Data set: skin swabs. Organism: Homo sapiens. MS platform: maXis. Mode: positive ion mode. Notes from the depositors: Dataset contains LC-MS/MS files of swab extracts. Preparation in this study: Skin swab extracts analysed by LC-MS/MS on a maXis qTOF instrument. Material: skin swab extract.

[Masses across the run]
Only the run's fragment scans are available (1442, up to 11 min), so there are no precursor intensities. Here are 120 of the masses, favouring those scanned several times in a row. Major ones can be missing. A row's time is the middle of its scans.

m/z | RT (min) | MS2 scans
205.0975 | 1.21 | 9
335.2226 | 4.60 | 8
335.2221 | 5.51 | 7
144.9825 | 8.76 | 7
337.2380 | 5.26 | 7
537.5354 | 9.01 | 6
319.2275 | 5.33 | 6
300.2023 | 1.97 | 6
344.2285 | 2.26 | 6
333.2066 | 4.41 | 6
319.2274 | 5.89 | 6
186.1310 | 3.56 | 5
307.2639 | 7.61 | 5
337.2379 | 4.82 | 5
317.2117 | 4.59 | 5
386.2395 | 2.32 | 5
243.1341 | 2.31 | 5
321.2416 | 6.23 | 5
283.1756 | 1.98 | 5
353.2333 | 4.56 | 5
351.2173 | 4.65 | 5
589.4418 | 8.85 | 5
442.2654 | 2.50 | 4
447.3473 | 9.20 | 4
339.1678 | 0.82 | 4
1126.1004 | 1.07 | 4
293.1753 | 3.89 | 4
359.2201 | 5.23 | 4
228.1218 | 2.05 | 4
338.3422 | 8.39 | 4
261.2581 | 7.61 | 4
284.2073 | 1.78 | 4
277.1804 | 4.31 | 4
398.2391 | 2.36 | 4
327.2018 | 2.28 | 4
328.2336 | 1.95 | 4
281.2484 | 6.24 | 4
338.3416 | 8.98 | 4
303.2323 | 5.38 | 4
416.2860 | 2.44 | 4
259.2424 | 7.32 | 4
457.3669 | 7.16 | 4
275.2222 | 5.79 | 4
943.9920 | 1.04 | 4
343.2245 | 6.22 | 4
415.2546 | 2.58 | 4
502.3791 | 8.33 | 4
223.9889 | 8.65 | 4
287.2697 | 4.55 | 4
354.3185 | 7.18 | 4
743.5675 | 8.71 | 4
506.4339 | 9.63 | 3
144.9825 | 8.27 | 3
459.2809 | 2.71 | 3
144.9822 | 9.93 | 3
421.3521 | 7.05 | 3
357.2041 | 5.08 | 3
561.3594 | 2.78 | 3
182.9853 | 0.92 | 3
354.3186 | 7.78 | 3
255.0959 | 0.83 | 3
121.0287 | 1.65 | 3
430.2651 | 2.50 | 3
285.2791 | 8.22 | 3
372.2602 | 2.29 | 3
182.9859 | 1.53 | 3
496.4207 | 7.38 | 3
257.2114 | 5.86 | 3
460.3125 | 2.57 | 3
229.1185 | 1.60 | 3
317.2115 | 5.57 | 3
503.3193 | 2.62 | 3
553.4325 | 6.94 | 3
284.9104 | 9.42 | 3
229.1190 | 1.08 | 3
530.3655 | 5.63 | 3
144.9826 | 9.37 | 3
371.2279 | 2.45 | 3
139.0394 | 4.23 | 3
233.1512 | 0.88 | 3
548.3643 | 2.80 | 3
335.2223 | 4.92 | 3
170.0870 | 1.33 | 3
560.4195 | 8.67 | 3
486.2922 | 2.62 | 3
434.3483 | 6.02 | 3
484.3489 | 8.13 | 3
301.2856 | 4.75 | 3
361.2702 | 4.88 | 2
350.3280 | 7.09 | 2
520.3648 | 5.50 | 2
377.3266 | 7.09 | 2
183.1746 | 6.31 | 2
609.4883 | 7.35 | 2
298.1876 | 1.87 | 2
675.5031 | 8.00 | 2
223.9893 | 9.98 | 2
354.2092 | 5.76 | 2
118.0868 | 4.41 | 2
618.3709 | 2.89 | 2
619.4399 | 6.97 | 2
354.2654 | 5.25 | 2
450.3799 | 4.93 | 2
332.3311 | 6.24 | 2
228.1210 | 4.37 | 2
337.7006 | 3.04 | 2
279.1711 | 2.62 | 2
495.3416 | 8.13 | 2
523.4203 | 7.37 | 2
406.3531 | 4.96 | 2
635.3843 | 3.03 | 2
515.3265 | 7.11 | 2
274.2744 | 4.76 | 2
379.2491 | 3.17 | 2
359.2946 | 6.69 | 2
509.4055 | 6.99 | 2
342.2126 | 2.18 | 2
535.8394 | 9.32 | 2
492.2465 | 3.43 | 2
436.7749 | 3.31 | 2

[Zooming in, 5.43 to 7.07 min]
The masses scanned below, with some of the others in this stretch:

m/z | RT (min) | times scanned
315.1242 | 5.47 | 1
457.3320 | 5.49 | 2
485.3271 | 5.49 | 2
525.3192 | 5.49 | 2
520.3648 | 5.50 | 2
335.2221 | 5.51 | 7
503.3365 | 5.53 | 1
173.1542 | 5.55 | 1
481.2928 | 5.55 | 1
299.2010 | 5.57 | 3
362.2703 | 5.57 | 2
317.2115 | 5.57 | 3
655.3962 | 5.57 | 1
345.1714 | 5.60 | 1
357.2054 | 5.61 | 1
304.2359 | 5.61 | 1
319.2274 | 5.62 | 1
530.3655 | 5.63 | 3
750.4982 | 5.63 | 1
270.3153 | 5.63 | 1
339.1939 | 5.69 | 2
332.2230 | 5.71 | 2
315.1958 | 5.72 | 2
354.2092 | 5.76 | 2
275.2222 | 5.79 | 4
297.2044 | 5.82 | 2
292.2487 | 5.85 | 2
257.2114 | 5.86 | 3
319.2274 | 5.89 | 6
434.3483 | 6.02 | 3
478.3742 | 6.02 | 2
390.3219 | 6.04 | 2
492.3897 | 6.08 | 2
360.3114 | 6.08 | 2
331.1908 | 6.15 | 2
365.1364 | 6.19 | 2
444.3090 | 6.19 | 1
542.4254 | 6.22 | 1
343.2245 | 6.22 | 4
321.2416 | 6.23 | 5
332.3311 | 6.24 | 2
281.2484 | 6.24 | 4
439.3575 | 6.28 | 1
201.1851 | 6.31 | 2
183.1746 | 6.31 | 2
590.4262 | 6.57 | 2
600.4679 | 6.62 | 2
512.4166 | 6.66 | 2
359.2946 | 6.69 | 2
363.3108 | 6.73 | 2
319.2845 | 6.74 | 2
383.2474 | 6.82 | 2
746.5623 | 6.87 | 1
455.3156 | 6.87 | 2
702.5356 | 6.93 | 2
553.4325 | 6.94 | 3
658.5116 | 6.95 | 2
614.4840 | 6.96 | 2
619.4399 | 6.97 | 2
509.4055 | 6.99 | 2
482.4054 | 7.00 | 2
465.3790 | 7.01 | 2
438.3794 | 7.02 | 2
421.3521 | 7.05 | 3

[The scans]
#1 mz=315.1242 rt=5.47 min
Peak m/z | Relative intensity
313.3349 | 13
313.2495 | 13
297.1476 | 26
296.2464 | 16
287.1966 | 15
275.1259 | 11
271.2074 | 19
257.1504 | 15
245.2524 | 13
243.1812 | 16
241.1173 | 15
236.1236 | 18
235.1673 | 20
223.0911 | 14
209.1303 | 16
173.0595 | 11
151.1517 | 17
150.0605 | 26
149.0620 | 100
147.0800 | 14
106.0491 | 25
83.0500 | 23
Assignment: Best ion formula, uncertain: C18H19O5+. This scan alone may not settle the call. Much of the strong signal is not assigned to this ion.

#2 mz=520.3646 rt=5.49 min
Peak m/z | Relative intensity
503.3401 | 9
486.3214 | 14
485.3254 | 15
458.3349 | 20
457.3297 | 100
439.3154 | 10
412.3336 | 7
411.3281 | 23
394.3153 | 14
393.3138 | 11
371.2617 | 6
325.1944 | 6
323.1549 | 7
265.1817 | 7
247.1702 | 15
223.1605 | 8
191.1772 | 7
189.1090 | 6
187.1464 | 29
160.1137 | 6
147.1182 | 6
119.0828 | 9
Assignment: Best ion formula, uncertain: C30H50NO6+. Confidence 0.75.
Peaks:
- m/z 503.3401 C30H47O6+
- m/z 486.3214 C29H44NO5+
- m/z 485.3254 C30H45O5+
- m/z 457.3297 C29H45O4+
- m/z 439.3154 C29H43O3+
- m/z 411.3281 C28H43O2+
- m/z 394.3153 C20H44NO6+
- m/z 393.3138 C28H41O+
- m/z 265.1817 C16H25O3+
- m/z 247.1702 C16H23O2+
- m/z 191.1772 C14H23+
- m/z 187.1464 C14H19+
- m/z 160.1137 C11H14N+
- m/z 147.1182 C11H15+

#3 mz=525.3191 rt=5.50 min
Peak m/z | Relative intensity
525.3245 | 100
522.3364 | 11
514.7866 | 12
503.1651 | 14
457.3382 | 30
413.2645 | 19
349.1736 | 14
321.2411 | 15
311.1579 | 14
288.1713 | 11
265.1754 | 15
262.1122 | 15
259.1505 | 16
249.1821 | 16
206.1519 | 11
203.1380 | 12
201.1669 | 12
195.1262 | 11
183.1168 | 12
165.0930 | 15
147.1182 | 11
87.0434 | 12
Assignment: Best ion formula, uncertain: C30H46NaO6+. This ion alone may not settle the call.

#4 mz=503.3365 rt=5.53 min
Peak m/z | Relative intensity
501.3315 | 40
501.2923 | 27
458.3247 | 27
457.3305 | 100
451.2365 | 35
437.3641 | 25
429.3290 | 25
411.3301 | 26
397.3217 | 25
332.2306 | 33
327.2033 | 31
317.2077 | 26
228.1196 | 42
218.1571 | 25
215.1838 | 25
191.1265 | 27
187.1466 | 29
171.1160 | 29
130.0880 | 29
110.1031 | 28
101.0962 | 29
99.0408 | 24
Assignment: Best ion formula, uncertain: C30H47O6+. This scan alone may not settle the call. Much of the strong signal is not assigned to this ion.

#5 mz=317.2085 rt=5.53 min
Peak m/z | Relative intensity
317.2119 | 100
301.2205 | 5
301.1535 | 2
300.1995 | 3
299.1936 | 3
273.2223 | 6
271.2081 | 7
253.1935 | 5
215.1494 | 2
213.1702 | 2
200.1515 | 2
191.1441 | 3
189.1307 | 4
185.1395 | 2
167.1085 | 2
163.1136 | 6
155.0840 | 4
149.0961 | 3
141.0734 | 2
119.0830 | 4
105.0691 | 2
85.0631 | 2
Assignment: Best ion formula, uncertain: C20H29O3+.

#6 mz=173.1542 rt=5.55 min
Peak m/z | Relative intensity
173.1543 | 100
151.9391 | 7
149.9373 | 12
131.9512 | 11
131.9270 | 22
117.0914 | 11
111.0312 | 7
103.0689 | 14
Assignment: The ion is C10H21O2+. This scan alone may not settle the call.

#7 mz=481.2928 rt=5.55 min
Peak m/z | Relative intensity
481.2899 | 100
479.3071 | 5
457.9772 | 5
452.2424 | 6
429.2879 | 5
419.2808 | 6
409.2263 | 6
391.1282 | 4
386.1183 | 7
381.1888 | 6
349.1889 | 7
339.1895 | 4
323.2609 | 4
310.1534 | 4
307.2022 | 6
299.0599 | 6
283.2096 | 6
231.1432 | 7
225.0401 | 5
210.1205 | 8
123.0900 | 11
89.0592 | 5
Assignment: Best ion formula, uncertain: C28H42NaO5+. This ion alone may not settle the call.

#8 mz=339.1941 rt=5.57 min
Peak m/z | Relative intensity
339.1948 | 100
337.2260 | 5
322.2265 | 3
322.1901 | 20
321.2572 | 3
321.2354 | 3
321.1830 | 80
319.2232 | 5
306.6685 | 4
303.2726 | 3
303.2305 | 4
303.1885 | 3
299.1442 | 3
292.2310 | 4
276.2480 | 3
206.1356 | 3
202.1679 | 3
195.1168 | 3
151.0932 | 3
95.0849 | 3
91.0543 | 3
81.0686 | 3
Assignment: Best ion formula, uncertain: C20H28NaO3+. Confidence 0.69.
Peaks:
- m/z 339.1948 precursor
- m/z 321.1830 C20H26NaO2+
Chance of each structure for C20H28O3 [M+Na]+:
- CC(C)(O)c1ccc2c(c1)CCC1C(C)(C(=O)O)CCCC21C: 0.10
- CC(C)c1ccc2c(c1)C(O)CC1C(C)(C(=O)O)CCCC21C: 0.07
- not listed: 0.83

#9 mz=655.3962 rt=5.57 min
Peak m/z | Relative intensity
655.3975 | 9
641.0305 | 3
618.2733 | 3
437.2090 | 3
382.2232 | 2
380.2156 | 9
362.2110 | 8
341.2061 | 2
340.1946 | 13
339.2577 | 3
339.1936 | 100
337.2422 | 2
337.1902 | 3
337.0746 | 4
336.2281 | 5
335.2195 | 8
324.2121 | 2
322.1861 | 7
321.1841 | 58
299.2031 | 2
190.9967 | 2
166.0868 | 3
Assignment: Best ion formula, uncertain: C40H56NaO6+. Confidence 0.75.

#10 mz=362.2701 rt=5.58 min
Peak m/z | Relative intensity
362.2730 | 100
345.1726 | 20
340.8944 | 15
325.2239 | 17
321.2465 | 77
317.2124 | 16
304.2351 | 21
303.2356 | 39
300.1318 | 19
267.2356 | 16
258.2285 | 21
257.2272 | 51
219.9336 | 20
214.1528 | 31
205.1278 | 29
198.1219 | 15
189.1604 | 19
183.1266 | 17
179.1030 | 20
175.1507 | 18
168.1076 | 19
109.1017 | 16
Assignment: Best ion formula, uncertain: C22H36NO3+. This scan alone may not settle the call. Much of the strong signal is not assigned to this ion.

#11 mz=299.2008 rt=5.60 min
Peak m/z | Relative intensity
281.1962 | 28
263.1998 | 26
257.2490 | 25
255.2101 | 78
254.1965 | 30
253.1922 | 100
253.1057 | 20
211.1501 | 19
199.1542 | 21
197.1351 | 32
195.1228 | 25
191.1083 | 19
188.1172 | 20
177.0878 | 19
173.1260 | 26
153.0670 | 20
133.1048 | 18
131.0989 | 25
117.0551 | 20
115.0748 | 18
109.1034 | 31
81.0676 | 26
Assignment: Mass differences fit CO2 to 255.2101.

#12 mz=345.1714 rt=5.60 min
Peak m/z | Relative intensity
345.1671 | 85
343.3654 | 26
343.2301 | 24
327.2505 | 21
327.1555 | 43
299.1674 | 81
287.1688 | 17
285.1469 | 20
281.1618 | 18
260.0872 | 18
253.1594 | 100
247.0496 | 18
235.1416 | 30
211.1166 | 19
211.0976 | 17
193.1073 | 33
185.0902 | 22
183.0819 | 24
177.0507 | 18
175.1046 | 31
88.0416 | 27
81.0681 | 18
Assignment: Best ion formula, uncertain: C20H25O5+.

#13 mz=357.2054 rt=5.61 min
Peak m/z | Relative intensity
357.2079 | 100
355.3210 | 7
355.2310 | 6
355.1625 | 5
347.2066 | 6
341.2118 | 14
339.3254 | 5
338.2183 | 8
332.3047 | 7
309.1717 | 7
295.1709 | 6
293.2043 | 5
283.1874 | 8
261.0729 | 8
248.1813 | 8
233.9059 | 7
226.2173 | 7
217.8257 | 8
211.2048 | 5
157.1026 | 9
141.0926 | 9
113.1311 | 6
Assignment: The ion is C20H30NaO4+. This ion alone may not settle the call.

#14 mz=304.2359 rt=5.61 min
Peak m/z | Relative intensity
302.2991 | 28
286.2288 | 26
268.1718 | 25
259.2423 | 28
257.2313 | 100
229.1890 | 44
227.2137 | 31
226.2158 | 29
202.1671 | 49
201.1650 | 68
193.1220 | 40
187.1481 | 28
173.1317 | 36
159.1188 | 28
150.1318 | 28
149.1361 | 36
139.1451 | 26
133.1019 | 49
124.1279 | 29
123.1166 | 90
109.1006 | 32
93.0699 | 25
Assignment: Best ion formula, uncertain: C20H31O2+. What was isolated is the M+1 isotope of that ion.

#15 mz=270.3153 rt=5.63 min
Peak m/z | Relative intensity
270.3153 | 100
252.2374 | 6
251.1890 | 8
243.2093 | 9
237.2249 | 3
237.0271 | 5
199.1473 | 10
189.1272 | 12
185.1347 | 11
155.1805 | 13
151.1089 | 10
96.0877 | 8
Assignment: Best ion formula, uncertain: C18H40N+.

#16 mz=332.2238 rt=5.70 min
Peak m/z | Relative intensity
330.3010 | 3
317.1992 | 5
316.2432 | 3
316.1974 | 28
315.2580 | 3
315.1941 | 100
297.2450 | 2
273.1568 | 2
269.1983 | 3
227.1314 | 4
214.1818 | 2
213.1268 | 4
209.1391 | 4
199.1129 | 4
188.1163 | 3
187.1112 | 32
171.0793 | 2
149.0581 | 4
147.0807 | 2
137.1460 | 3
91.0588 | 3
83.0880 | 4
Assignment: [M+NH4]+ of C20H26O3; best candidate, uncertain: CC(C)c1ccc2c(c1)C(=O)CC1C(C)(C(=O)O)CCCC21C. Confidence 0.55.
Peaks:
- m/z 315.1941 C20H27O3+
- m/z 213.1268 C15H17O+
- m/z 199.1129 C14H15O+
- m/z 187.1112 C13H15O+
- m/z 149.0581 C9H9O2+
Chance of each structure for C20H26O3 [M+NH4]+:
- CC(C)c1ccc2c(c1)C(=O)CC1C(C)(C(=O)O)CCCC21C: 0.55
- CC(C)c1ccc2c(c1)C(=O)CC1C(C)(OC=O)CCCC21C: 0.08
- CC(C)c1cc2c(cc1O)C1(C)CCCC3(C)C(=O)OC(C2)C31: 0.06
- CC(C)c1ccc2c(c1)CC(=O)C1C(C)(C(=O)O)CCCC21C: 0.05
- CC(C)c1ccc2c(c1)C(=O)CC1(C)C(C(=O)O)CCCC21C: 0.05
- not listed: 0.21

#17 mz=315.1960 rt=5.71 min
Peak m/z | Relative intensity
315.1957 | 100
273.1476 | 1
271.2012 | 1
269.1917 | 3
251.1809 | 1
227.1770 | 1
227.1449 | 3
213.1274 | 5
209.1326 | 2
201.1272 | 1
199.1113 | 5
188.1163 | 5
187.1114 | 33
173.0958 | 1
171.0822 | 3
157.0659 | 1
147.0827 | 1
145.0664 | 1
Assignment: Elutes with scan 16, and together they fit one molecule, C20H26O3, as [M+NH4]+ there and [M+H]+ here. Going by this scan only: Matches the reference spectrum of 1,4a-dimethyl-9-oxo-7-propan-2-yl-3,4,10,10a-tetrahydro-2H-phenanthrene-1-carboxylic acid. Formula C20H26O3, ion [M+H]+, structure CC(C)c1ccc2c(c1)C(=O)CC1C(C)(C(=O)O)CCCC21C.
Peaks:
- m/z 315.1957 precursor
- m/z 273.1476 C17H21O3+
- m/z 269.1917 C19H25O+
- m/z 251.1809 C19H23+
- m/z 227.1770 C17H23+
- m/z 227.1449 C16H19O+
- m/z 213.1274 C15H17O+
- m/z 209.1326 C16H17+
- m/z 201.1272 C14H17O+
- m/z 199.1113 C14H15O+
- m/z 187.1114 C13H15O+
- m/z 173.0958 C12H13O+
- m/z 171.0822 C12H11O+
- m/z 157.0659 C11H9O+
- m/z 145.0664 C10H9O+

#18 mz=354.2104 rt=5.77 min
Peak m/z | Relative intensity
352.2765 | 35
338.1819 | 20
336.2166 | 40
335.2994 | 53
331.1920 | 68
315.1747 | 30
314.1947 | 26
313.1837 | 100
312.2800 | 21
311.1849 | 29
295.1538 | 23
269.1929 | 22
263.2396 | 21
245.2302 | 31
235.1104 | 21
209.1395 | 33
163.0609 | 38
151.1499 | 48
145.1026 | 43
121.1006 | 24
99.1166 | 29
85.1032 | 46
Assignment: Low-mass fragments fit 151.1499 C11H19+, 99.1166 C7H15+.

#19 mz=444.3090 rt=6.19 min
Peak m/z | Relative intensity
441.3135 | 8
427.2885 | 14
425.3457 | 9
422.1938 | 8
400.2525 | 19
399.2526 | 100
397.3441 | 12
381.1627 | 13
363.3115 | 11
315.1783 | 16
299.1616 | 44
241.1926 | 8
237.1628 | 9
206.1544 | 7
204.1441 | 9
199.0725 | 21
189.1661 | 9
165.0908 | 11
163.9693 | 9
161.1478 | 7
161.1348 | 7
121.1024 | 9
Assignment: Mass differences fit C2H7N to 399.2526. Low-mass fragments fit 121.1024 C9H13+.

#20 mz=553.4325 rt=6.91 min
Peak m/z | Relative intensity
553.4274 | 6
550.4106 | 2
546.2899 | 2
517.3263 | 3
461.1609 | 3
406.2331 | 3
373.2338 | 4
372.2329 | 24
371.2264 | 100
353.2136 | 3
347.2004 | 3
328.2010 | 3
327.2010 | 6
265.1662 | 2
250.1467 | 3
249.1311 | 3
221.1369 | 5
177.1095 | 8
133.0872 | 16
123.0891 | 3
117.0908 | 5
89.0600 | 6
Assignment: Best ion formula, uncertain: C29H61O9+. Confidence 0.69.
Peaks:
- m/z 553.4274 precursor
- m/z 371.2264 C16H35O9+
- m/z 327.2010 C14H31O8+
- m/z 221.1369 C10H21O5+
- m/z 133.0872 C6H13O3+
- m/z 117.0908 C6H13O2+
- m/z 89.0600 C4H9O2+
Chance of each structure for C29H60O9 [M+H]+:
- CCCCCCCCCCCC(C)OCCOCCOCCOCCOCCOCCOCCOCCO: 0.21
- not listed: 0.79

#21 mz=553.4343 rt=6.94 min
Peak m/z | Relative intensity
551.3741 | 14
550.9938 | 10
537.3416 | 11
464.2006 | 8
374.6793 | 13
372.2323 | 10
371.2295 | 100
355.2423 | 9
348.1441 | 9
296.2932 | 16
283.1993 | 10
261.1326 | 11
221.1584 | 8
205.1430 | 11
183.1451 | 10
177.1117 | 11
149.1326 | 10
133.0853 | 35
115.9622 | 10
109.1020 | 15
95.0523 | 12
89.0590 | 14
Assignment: Ion C29H61O9+, likely [M+H]+ of C29H60O9; structure open. This scan alone may not settle the call. Confidence 0.73.
Peaks:
- m/z 371.2295 C16H35O9+
- m/z 261.1326 C12H21O6+
- m/z 205.1430 C10H21O4+
- m/z 177.1117 C8H17O4+
- m/z 149.1326 C11H17+
- m/z 133.0853 C6H13O3+
- m/z 109.1020 C8H13+
- m/z 89.0590 C4H9O2+
Chance of each structure for C29H60O9 [M+H]+:
- CCCCCCCCCCCCCOCCOCCOCCOCCOCCOCCOCCOCCO: 0.26
- CC(C)CCCCCCCCCCOCCOCCOCCOCCOCCOCCOCCOCCO: 0.03
- not listed: 0.71

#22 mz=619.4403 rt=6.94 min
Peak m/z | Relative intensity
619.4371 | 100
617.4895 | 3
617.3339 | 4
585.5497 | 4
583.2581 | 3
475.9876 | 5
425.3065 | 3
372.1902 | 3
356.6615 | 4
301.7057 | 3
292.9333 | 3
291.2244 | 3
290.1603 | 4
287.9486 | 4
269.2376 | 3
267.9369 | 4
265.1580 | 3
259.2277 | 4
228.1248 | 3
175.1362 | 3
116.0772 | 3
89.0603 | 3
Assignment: Best ion formula, uncertain: C31H64NaO10+. This ion alone may not settle the call.

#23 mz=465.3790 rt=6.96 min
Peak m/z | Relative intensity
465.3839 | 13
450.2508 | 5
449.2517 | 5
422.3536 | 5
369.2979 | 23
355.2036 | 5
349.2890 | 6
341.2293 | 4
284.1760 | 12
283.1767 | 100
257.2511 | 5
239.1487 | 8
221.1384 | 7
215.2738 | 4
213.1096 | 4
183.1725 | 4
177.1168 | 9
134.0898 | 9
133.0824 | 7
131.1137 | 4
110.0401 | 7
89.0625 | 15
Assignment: Best ion formula, uncertain: C25H53O7+. Confidence 0.71.
Peaks:
- m/z 369.2979 C22H41O4+
- m/z 283.1767 C12H27O7+
- m/z 239.1487 C10H23O6+
Chance of each structure for C25H52O7 [M+H]+:
- CCCCCCCCC(CCCC)OCCOCCOCCOCCOCCOCCO: 0.06
- CCCCCCCC(CCCCC)OCCOCCOCCOCCOCCOCCO: 0.05
- CCCCCCCCCCCCCOCCOCCOCCOCCOCCOCCO: 0.05
- CCCCCCC(CCCCC)COCCOCCOCCOCCOCCOCCO: 0.03
- not listed: 0.81

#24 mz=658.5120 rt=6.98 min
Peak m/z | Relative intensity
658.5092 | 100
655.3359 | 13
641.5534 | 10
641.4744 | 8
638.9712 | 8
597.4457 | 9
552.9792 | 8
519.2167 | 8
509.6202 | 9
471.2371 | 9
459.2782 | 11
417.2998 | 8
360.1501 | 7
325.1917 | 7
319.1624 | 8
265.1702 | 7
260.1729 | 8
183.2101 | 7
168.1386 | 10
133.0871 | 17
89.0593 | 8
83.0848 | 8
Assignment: Best ion formula, uncertain: C33H72NO11+. This scan alone may not settle the call.

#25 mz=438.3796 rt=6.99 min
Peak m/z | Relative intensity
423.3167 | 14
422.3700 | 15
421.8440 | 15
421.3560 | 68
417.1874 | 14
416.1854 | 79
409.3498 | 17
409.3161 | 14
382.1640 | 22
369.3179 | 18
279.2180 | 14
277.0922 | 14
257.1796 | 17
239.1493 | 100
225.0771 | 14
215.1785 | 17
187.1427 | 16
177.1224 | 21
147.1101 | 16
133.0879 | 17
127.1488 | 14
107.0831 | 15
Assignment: The ion is C23H52NO6+. This scan alone may not settle the call.

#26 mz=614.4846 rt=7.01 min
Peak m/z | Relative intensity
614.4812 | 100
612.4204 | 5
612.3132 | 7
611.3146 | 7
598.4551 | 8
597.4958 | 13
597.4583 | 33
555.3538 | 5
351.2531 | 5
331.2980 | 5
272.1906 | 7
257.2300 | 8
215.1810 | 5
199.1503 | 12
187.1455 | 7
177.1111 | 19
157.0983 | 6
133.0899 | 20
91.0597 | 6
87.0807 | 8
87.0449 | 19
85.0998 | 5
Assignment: The ion is C31H68NO10+. Confidence 0.93. Class: Organooxygen compounds. This scan alone may not settle the call.
Peaks:
- m/z 614.4812 precursor
- m/z 598.4551 C30H64NO10+
- m/z 597.4583 C31H65O10+
- m/z 331.2980 C23H39O+
- m/z 215.1810 C16H23+
- m/z 199.1503 C15H19+
- m/z 177.1111 C8H17O4+
- m/z 87.0807 C5H11O+
- m/z 87.0449 C4H7O2+
- m/z 85.0998 C6H13+

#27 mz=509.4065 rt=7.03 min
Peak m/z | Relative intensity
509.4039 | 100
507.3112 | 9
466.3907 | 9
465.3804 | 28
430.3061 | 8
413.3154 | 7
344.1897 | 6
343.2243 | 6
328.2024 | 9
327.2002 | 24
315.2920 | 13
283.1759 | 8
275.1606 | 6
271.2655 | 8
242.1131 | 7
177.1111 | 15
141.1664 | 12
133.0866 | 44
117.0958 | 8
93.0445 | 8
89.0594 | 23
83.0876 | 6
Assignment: Best ion formula, uncertain: C27H57O8+. This scan alone may not settle the call.

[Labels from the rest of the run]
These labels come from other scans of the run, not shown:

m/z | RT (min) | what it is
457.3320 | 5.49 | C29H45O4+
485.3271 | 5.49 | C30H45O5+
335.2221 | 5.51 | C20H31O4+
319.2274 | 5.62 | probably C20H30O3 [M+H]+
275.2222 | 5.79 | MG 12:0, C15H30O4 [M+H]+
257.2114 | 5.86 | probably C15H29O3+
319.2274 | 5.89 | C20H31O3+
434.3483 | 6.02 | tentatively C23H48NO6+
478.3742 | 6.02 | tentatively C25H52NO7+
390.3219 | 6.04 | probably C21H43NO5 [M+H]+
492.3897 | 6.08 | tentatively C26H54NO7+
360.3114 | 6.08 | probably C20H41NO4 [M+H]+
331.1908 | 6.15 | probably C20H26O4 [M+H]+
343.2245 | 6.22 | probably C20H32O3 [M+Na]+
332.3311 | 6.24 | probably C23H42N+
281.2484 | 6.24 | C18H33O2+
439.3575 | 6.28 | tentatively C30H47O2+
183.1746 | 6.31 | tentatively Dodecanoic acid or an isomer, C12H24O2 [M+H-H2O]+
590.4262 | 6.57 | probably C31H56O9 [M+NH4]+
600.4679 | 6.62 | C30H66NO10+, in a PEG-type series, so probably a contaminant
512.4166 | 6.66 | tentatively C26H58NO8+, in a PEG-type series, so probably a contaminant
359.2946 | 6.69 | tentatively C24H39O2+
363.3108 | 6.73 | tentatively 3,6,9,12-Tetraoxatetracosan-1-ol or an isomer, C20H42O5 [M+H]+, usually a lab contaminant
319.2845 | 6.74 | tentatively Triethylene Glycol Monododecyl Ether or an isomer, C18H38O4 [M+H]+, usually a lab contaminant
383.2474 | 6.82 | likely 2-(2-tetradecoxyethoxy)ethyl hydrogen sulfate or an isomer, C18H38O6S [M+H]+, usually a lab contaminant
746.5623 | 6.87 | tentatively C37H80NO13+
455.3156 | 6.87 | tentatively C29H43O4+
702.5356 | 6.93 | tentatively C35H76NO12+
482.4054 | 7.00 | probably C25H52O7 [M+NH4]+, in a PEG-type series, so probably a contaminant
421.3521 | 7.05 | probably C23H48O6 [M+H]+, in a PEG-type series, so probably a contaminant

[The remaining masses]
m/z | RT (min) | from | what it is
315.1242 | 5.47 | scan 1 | tentatively C18H19O5+ (the spectrum may be mixed)
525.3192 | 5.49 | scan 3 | tentatively C30H46NaO6+
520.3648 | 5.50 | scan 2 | tentatively C30H50NO6+
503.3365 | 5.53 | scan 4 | tentatively C30H47O6+ (the spectrum may be mixed)
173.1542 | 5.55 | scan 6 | probably C10H21O2+
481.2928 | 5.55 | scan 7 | tentatively C28H42NaO5+
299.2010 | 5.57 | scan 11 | unknown
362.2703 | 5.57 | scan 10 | tentatively C22H36NO3+ (the spectrum may be mixed)
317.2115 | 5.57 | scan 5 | tentatively C20H29O3+
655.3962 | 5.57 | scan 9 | tentatively C40H56NaO6+
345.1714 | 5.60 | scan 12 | tentatively C20H25O5+
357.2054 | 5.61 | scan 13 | probably C20H30NaO4+
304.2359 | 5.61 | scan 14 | perhaps an isotope peak of C20H31O2+
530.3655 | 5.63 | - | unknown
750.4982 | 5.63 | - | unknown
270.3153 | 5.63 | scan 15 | tentatively C18H40N+
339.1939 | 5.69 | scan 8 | tentatively C20H28NaO3+
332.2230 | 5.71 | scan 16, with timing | tentatively CC(C)c1ccc2c(c1)C(=O)CC1C(C)(C(=O)O)CCCC21C, C20H26O3 [M+NH4]+, though it may just be [M+NH4]+ of the molecule that gives 315.1958 (C20H26O3)
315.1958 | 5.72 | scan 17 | putatively 1,4a-dimethyl-9-oxo-7-propan-2-yl-3,4,10,10a-tetrahydro-2H-phenanthrene-1-carboxylic acid, C20H26O3 [M+H]+
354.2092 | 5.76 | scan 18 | unknown
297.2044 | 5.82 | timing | probably [M+Na]+ of the molecule that gives 275.2222 (MG 12:0)
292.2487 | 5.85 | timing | probably [M+NH4]+ of the molecule that gives 275.2222 (MG 12:0)
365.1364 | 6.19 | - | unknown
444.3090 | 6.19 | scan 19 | unknown
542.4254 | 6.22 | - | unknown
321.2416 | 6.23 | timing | probably [M+H]+ of the molecule that gives 343.2245 (C20H32O3)
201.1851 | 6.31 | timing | probably [M+H]+ of the molecule that gives 183.1746 (tentatively Dodecanoic acid or an isomer)
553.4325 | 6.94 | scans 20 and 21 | probably C29H60O9 [M+H]+, in a PEG-type series, so probably a contaminant
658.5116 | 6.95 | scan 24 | tentatively C33H72NO11+
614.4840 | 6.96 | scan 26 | probably C31H68NO10+
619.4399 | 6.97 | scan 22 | tentatively C31H64NaO10+
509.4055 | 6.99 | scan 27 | tentatively C27H57O8+, in a PEG-type series, so probably a contaminant
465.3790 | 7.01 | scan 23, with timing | probably [M+H]+ of the molecule that gives 482.4054 (C25H52O7), in a PEG-type series, so probably a contaminant
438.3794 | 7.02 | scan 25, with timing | probably [M+NH4]+ of the molecule that gives 421.3521 (C23H48O6), in a PEG-type series, so probably a contaminant

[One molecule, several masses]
- At 5.79 min, 3 masses probably come from one molecule, MG 12:0 (C15H30O4): 275.2222 [M+H]+, 297.2044 [M+Na]+ and 292.2487 [M+NH4]+.
- At 6.22 min, 2 masses probably come from one molecule, C20H32O3: 343.2245 [M+Na]+ and 321.2416 [M+H]+.
- At 6.31 min, 2 masses probably come from one molecule, tentatively Dodecanoic acid or an isomer (C12H24O2): 183.1746 [M+H-H2O]+ and 201.1851 [M+H]+.
- At 7.00 min, 2 masses probably come from one molecule, C25H52O7, in a PEG-type series, so probably a contaminant: 482.4054 [M+NH4]+ and 465.3790 [M+H]+.
- At 7.05 min, 2 masses probably come from one molecule, C23H48O6, in a PEG-type series, so probably a contaminant: 421.3521 [M+H]+ and 438.3794 [M+NH4]+.